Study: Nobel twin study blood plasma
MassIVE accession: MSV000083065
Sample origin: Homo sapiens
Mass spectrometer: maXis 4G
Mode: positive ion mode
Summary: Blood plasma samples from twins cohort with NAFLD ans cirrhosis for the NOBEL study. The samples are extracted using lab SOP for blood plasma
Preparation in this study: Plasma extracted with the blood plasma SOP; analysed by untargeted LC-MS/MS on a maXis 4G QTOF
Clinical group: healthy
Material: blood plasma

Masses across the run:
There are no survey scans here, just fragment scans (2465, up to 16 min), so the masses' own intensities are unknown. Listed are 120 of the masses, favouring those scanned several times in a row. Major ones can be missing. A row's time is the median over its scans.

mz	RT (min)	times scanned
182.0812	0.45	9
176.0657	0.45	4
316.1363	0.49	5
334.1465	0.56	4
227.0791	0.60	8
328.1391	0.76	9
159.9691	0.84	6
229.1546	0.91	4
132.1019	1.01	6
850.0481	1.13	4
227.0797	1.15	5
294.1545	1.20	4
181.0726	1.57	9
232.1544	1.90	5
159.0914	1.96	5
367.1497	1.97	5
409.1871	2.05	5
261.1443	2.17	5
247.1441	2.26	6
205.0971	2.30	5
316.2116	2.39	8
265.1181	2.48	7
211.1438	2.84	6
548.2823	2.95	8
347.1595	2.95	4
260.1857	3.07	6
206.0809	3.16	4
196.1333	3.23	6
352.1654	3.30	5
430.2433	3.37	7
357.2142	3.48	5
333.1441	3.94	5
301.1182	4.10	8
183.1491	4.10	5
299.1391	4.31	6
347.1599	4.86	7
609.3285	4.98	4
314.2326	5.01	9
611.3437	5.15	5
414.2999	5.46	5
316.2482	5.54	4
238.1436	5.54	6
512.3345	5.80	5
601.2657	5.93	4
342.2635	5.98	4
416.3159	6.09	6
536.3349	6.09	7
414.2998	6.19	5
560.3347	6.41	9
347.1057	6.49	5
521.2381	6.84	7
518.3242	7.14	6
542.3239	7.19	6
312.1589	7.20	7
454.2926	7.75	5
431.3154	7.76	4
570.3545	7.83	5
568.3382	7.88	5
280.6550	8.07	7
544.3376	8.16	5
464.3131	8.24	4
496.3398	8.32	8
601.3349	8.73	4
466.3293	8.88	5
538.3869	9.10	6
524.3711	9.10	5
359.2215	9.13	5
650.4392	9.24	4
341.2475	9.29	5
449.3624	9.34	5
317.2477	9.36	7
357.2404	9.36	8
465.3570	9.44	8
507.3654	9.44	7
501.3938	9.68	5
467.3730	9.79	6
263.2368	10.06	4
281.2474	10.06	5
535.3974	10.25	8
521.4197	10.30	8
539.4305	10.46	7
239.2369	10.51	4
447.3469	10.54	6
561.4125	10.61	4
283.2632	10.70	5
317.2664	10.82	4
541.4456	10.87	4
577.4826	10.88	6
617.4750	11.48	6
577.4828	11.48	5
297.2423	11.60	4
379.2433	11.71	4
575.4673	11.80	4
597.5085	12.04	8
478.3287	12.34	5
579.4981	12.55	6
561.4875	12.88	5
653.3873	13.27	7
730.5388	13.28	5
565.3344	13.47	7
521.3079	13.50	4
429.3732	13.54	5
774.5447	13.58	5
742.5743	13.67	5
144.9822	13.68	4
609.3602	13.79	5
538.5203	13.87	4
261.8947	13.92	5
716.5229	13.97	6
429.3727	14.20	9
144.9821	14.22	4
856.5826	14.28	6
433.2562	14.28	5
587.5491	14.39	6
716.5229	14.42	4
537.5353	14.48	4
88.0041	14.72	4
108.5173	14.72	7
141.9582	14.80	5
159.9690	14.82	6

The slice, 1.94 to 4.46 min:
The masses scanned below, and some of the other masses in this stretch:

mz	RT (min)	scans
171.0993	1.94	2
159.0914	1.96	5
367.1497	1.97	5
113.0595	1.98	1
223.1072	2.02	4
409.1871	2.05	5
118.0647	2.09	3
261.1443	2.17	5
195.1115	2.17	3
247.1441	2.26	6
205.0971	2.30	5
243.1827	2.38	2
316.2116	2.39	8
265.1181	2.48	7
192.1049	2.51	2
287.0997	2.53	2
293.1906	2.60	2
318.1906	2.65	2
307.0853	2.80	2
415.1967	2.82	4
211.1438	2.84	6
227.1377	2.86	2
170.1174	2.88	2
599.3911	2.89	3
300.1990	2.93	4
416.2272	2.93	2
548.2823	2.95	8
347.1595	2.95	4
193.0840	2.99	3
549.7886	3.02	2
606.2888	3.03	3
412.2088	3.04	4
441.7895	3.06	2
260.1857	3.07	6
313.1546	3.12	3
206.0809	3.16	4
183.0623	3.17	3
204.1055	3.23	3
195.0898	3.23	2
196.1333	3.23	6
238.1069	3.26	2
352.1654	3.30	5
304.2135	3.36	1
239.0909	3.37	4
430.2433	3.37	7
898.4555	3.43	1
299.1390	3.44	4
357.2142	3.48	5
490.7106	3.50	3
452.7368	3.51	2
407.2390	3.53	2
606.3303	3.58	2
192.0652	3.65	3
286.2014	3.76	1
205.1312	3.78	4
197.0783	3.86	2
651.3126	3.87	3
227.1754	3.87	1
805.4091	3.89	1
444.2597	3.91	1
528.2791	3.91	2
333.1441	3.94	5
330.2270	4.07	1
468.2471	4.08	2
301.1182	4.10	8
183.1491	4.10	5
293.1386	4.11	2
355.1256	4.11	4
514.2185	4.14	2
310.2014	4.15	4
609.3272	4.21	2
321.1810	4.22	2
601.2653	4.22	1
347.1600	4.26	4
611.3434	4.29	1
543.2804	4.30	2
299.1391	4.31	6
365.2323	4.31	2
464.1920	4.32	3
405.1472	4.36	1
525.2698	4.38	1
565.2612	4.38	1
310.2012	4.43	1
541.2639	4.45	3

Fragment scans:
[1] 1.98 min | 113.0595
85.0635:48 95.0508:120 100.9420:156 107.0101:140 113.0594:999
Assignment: Ion C6H9O2+, likely [M+H]+ of C6H8O2; structure open.

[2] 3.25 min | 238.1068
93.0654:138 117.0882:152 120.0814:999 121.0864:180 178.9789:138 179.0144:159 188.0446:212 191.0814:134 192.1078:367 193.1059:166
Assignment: The ion is C12H16NO4+. This scan alone may not settle the call. Much of the strong signal is not assigned to this ion.

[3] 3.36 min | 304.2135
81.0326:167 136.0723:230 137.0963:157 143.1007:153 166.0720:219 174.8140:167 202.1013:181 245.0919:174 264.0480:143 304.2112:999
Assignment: Low-mass fragments fit 166.0720 C6H8N5O+. No formula scored well. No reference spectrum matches.

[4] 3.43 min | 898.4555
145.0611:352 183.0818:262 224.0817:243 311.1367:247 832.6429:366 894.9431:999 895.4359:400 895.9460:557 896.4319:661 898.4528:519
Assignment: No formula scored well. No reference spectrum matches.

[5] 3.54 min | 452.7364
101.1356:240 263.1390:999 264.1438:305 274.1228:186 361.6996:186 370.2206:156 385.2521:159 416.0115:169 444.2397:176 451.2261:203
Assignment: No formula scored well. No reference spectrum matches.

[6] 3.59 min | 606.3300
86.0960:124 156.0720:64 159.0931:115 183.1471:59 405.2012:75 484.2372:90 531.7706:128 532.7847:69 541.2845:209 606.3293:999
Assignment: Low-mass fragments fit 86.0960 C5H12N+. Often a marker: 86.0960 (leucine or isoleucine immonium); isomers are possible. No formula scored well. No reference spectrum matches.

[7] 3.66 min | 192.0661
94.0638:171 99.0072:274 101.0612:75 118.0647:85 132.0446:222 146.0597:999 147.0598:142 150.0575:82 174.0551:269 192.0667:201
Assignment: Ion C10H10NO3+, likely [M+H]+ of C10H9NO3; structure open. This scan alone may not settle the call.
Peak assignments:
  m/z 99.0072 C4H3O3+ (C6H7N lost)
  m/z 118.0647 C8H8N+ (C2H2O3 lost)
  m/z 132.0446 C8H6NO+ (C2H4O2 lost)
  m/z 146.0597 C9H8NO+ (CH2O2 lost)
  m/z 174.0551 C10H8NO2+ (H2O lost)
  m/z 192.0667 C10H10NO3+ (precursor)

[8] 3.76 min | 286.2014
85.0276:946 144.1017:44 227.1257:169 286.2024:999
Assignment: The ion is C15H28NO4+. This scan alone may not settle the call.
Peak assignments:
  m/z 85.0276 C4H5O2+
  m/z 144.1017 C7H14NO2+
  m/z 286.2024 C15H28NO4+ (precursor)

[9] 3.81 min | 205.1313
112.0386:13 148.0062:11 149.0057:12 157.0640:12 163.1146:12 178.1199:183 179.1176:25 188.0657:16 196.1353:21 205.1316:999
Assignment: The ion is C10H18N2NaO+. This scan alone may not settle the call.
Peak assignments:
  m/z 178.1199 C9H17NNaO+ (HCN lost)
  m/z 205.1316 C10H18N2NaO+ (precursor)

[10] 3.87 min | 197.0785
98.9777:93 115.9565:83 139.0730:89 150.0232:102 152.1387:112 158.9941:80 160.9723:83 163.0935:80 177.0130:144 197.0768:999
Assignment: The ion is C8H14NaO4+. This ion alone may not settle the call.

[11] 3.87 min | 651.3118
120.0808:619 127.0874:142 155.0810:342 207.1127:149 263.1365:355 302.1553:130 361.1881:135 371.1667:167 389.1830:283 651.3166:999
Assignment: Low-mass fragments fit 155.0810 C7H11N2O2+, 120.0808 C8H10N+. Often a marker: 120.0808 (phenylalanine immonium); isomers are possible. No formula scored well. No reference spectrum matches.

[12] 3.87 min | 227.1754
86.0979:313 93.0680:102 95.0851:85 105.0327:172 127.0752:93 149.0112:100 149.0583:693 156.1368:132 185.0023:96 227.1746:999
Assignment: Tentative composition C12H23N2O2+. This scan alone may not settle the call.

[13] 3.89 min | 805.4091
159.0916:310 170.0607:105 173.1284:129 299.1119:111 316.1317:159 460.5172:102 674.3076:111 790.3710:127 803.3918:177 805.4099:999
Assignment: Low-mass fragments fit 173.1284 C8H17N2O2+, 159.0916 C10H11N2+. Often a marker: 159.0916 (tryptophan immonium); isomers are possible. No formula scored well. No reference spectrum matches.

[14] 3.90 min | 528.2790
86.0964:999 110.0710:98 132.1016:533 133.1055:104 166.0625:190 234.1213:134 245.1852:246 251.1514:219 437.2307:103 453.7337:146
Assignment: Low-mass fragments fit 132.1016 C6H14NO2+, 110.0710 C5H8N3+, 86.0964 C5H12N+. Often a marker: 86.0964 (leucine or isoleucine immonium); isomers are possible. No formula scored well. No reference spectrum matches.

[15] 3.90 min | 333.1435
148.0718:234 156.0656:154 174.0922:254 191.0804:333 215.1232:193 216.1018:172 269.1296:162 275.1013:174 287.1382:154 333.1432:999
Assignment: Tentative composition C17H21N2O5+. This scan alone may not settle the call.

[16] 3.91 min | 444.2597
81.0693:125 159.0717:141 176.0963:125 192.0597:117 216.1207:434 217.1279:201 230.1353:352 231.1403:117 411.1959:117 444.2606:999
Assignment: Low-mass fragments fit 81.0693 C6H9+. No formula scored well. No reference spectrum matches.

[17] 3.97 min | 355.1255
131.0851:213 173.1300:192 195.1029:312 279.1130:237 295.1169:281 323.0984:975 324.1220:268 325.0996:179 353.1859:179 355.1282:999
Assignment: Mass differences fit CH4O to 323.0984. Low-mass fragments fit 131.0851 C10H11+. No formula scored well. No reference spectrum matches.

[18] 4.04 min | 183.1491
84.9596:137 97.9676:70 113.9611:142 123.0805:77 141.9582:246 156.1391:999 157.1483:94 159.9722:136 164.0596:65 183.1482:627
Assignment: The ion is C10H19N2O+. This scan alone may not settle the call.

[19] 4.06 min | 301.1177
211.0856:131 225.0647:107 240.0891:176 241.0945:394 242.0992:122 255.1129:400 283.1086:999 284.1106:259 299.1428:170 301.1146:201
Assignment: The ion is C16H17N2O4+. This scan alone may not settle the call.

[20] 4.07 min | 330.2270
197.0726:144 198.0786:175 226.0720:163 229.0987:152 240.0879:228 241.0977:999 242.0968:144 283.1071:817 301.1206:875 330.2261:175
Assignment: Tentative composition C17H32NO5+. This ion alone may not settle the call. Much of the strong signal is not assigned to this ion.

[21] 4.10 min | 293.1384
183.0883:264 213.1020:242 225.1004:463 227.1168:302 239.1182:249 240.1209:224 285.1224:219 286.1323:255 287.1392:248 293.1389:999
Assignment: Tentative composition C16H21O5+. This scan alone may not settle the call. Much of the strong signal is not assigned to this ion.

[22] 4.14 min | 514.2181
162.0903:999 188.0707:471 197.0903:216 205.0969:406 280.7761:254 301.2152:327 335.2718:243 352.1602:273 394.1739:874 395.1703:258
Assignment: Tentative composition C26H32N3O8+. This scan alone may not settle the call.
Peak assignments:
  m/z 162.0903 C10H12NO+
  m/z 188.0707 C11H10NO2+
  m/z 205.0969 C11H13N2O2+
  m/z 301.2152 C20H29O2+
  m/z 394.1739 C19H26N2O7+•
  m/z 395.1703 C20H27O8+

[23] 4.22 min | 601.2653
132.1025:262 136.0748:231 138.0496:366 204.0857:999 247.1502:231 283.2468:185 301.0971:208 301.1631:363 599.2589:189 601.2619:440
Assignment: Tentative composition C33H37N4O7+. This scan alone may not settle the call.
Peak assignments:
  m/z 132.1025 C6H14NO2+
  m/z 136.0748 C8H10NO+
  m/z 204.0857 C8H14NO5+
  m/z 301.0971 C19H13N2O2+
  m/z 301.1631 C15H25O6+

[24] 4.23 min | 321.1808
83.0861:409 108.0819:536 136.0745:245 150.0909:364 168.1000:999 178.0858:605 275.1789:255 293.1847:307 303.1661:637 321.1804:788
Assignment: Tentative composition C17H25N2O4+.

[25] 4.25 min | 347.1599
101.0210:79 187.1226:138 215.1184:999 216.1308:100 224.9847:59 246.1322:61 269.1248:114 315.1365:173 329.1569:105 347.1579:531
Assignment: Tentative composition C18H23N2O5+.
Peak assignments:
  m/z 187.1226 C12H15N2+
  m/z 215.1184 C13H15N2O+
  m/z 269.1248 C13H19NO5+•
  m/z 347.1579 C18H23N2O5+ (precursor)

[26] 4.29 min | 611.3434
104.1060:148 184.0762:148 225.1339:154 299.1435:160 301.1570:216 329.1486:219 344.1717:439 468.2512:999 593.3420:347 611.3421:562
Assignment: Tentative composition C33H47N4O7+. This spectrum alone may not be enough to confirm it.
Peak assignments:
  m/z 104.1060 C5H14NO+
  m/z 184.0762 C12H10NO+
  m/z 225.1339 C10H17N4O2+
  m/z 301.1570 C20H19N3+•
  m/z 329.1486 C18H21N2O4+
  m/z 344.1717 C19H24N2O4+•
  m/z 468.2512 C31H34NO3+
  m/z 611.3421 C33H47N4O7+ (precursor)

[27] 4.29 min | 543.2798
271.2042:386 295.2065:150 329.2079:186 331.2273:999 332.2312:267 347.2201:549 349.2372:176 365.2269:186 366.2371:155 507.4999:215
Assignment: Tentative composition C27H43O11+. This scan alone may not settle the call.

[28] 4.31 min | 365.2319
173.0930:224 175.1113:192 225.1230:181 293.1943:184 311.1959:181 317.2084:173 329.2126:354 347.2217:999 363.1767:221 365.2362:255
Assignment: [M+H]+ of C21H32O5; best candidate, uncertain: Tetrahydrocortisone, CC12CCC(O)CC1CCC1C2C(=O)CC2(C)C1CCC2(O)C(=O)CO.

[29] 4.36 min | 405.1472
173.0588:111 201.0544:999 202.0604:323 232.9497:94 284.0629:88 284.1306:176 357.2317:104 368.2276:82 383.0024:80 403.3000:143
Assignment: Tentative composition C20H25N2O5S+.
Peak assignments:
  m/z 173.0588 C11H9O2+
  m/z 284.1306 C14H22NO3S+

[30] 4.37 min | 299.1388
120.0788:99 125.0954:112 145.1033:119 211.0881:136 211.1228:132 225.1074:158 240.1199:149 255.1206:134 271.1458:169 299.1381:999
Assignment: Tentative composition C17H19N2O3+. This scan alone may not settle the call.

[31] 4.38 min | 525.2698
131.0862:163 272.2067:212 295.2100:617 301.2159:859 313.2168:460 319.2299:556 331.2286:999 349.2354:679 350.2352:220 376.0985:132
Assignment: Tentative composition C27H41O10+. This scan alone may not settle the call.

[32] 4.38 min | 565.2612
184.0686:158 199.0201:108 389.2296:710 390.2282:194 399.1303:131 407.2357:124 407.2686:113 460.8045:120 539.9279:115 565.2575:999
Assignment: Tentative composition C27H42NaO11+. This ion alone may not settle the call.

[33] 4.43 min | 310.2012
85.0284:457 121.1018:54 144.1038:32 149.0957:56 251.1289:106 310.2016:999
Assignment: The ion is C17H28NO4+. This scan alone may not settle the call.
Peak assignments:
  m/z 85.0284 C4H5O2+
  m/z 121.1018 C9H13+
  m/z 149.0957 C10H13O+
  m/z 310.2016 C17H28NO4+ (precursor)

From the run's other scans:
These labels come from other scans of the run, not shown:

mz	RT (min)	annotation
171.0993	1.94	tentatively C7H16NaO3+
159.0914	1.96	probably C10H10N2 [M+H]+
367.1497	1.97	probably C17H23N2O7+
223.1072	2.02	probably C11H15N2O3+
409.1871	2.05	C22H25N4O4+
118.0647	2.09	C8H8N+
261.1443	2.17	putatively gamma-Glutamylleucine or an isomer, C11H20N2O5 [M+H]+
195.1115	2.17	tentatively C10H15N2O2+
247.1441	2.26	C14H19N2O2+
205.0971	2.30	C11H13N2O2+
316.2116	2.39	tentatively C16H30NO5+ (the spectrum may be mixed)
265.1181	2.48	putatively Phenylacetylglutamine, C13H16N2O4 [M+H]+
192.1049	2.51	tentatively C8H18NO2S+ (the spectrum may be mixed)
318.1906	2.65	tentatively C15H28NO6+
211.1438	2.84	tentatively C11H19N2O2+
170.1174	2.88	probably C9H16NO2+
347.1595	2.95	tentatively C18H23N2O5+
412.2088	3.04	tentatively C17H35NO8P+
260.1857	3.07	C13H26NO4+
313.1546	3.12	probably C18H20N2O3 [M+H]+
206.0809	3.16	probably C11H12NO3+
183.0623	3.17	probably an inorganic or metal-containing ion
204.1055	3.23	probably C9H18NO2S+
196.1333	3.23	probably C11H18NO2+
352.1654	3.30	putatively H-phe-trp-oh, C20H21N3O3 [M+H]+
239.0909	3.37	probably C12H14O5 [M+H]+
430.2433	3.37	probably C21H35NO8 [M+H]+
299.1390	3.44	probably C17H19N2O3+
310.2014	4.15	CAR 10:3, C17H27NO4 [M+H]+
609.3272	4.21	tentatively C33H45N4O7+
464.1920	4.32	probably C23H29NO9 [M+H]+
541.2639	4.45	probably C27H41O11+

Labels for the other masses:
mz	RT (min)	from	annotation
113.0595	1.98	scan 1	probably C6H8O2 [M+H]+
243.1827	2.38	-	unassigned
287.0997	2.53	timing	probably [M+Na]+ of the molecule that gives 265.1181 (putatively Phenylacetylglutamine)
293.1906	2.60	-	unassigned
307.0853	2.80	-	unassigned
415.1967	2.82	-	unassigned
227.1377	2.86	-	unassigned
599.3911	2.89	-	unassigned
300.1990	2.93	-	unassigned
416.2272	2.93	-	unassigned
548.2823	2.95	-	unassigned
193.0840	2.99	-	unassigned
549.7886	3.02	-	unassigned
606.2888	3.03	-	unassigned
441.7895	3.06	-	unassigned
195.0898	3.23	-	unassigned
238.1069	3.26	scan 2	probably C12H16NO4+ (the spectrum may be mixed)
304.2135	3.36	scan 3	unassigned
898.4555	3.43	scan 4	unassigned
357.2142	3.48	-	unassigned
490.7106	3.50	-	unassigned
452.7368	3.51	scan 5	unassigned
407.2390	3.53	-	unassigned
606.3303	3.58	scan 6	unassigned
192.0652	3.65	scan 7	probably C10H9NO3 [M+H]+
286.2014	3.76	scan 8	probably C15H28NO4+
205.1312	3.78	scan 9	probably C10H18N2NaO+
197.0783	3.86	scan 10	probably C8H14NaO4+
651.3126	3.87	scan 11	unassigned
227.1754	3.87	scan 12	tentatively C12H23N2O2+
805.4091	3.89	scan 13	unassigned
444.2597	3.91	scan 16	unassigned
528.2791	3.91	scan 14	unassigned
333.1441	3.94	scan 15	tentatively C17H21N2O5+
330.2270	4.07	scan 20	tentatively C17H32NO5+ (the spectrum may be mixed)
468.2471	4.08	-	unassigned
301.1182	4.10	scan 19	probably C16H17N2O4+
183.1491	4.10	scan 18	probably C10H19N2O+
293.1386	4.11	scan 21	tentatively C16H21O5+ (the spectrum may be mixed)
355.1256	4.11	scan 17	unassigned
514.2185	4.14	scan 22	tentatively C26H32N3O8+
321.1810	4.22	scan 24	tentatively C17H25N2O4+
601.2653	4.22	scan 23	tentatively C33H37N4O7+
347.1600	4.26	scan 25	tentatively C18H23N2O5+
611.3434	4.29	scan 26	tentatively C33H47N4O7+
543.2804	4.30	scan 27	tentatively C27H43O11+
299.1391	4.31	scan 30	tentatively C17H19N2O3+
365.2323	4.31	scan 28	tentatively Tetrahydrocortisone, C21H32O5 [M+H]+
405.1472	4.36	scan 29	tentatively C20H25N2O5S+
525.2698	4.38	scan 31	tentatively C27H41O10+
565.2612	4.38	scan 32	tentatively C27H42NaO11+
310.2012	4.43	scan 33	probably C17H28NO4+

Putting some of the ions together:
- At 2.48 min, 2 masses probably come from one molecule, putatively Phenylacetylglutamine (C13H16N2O4): 265.1181 [M+H]+ and 287.0997 [M+Na]+.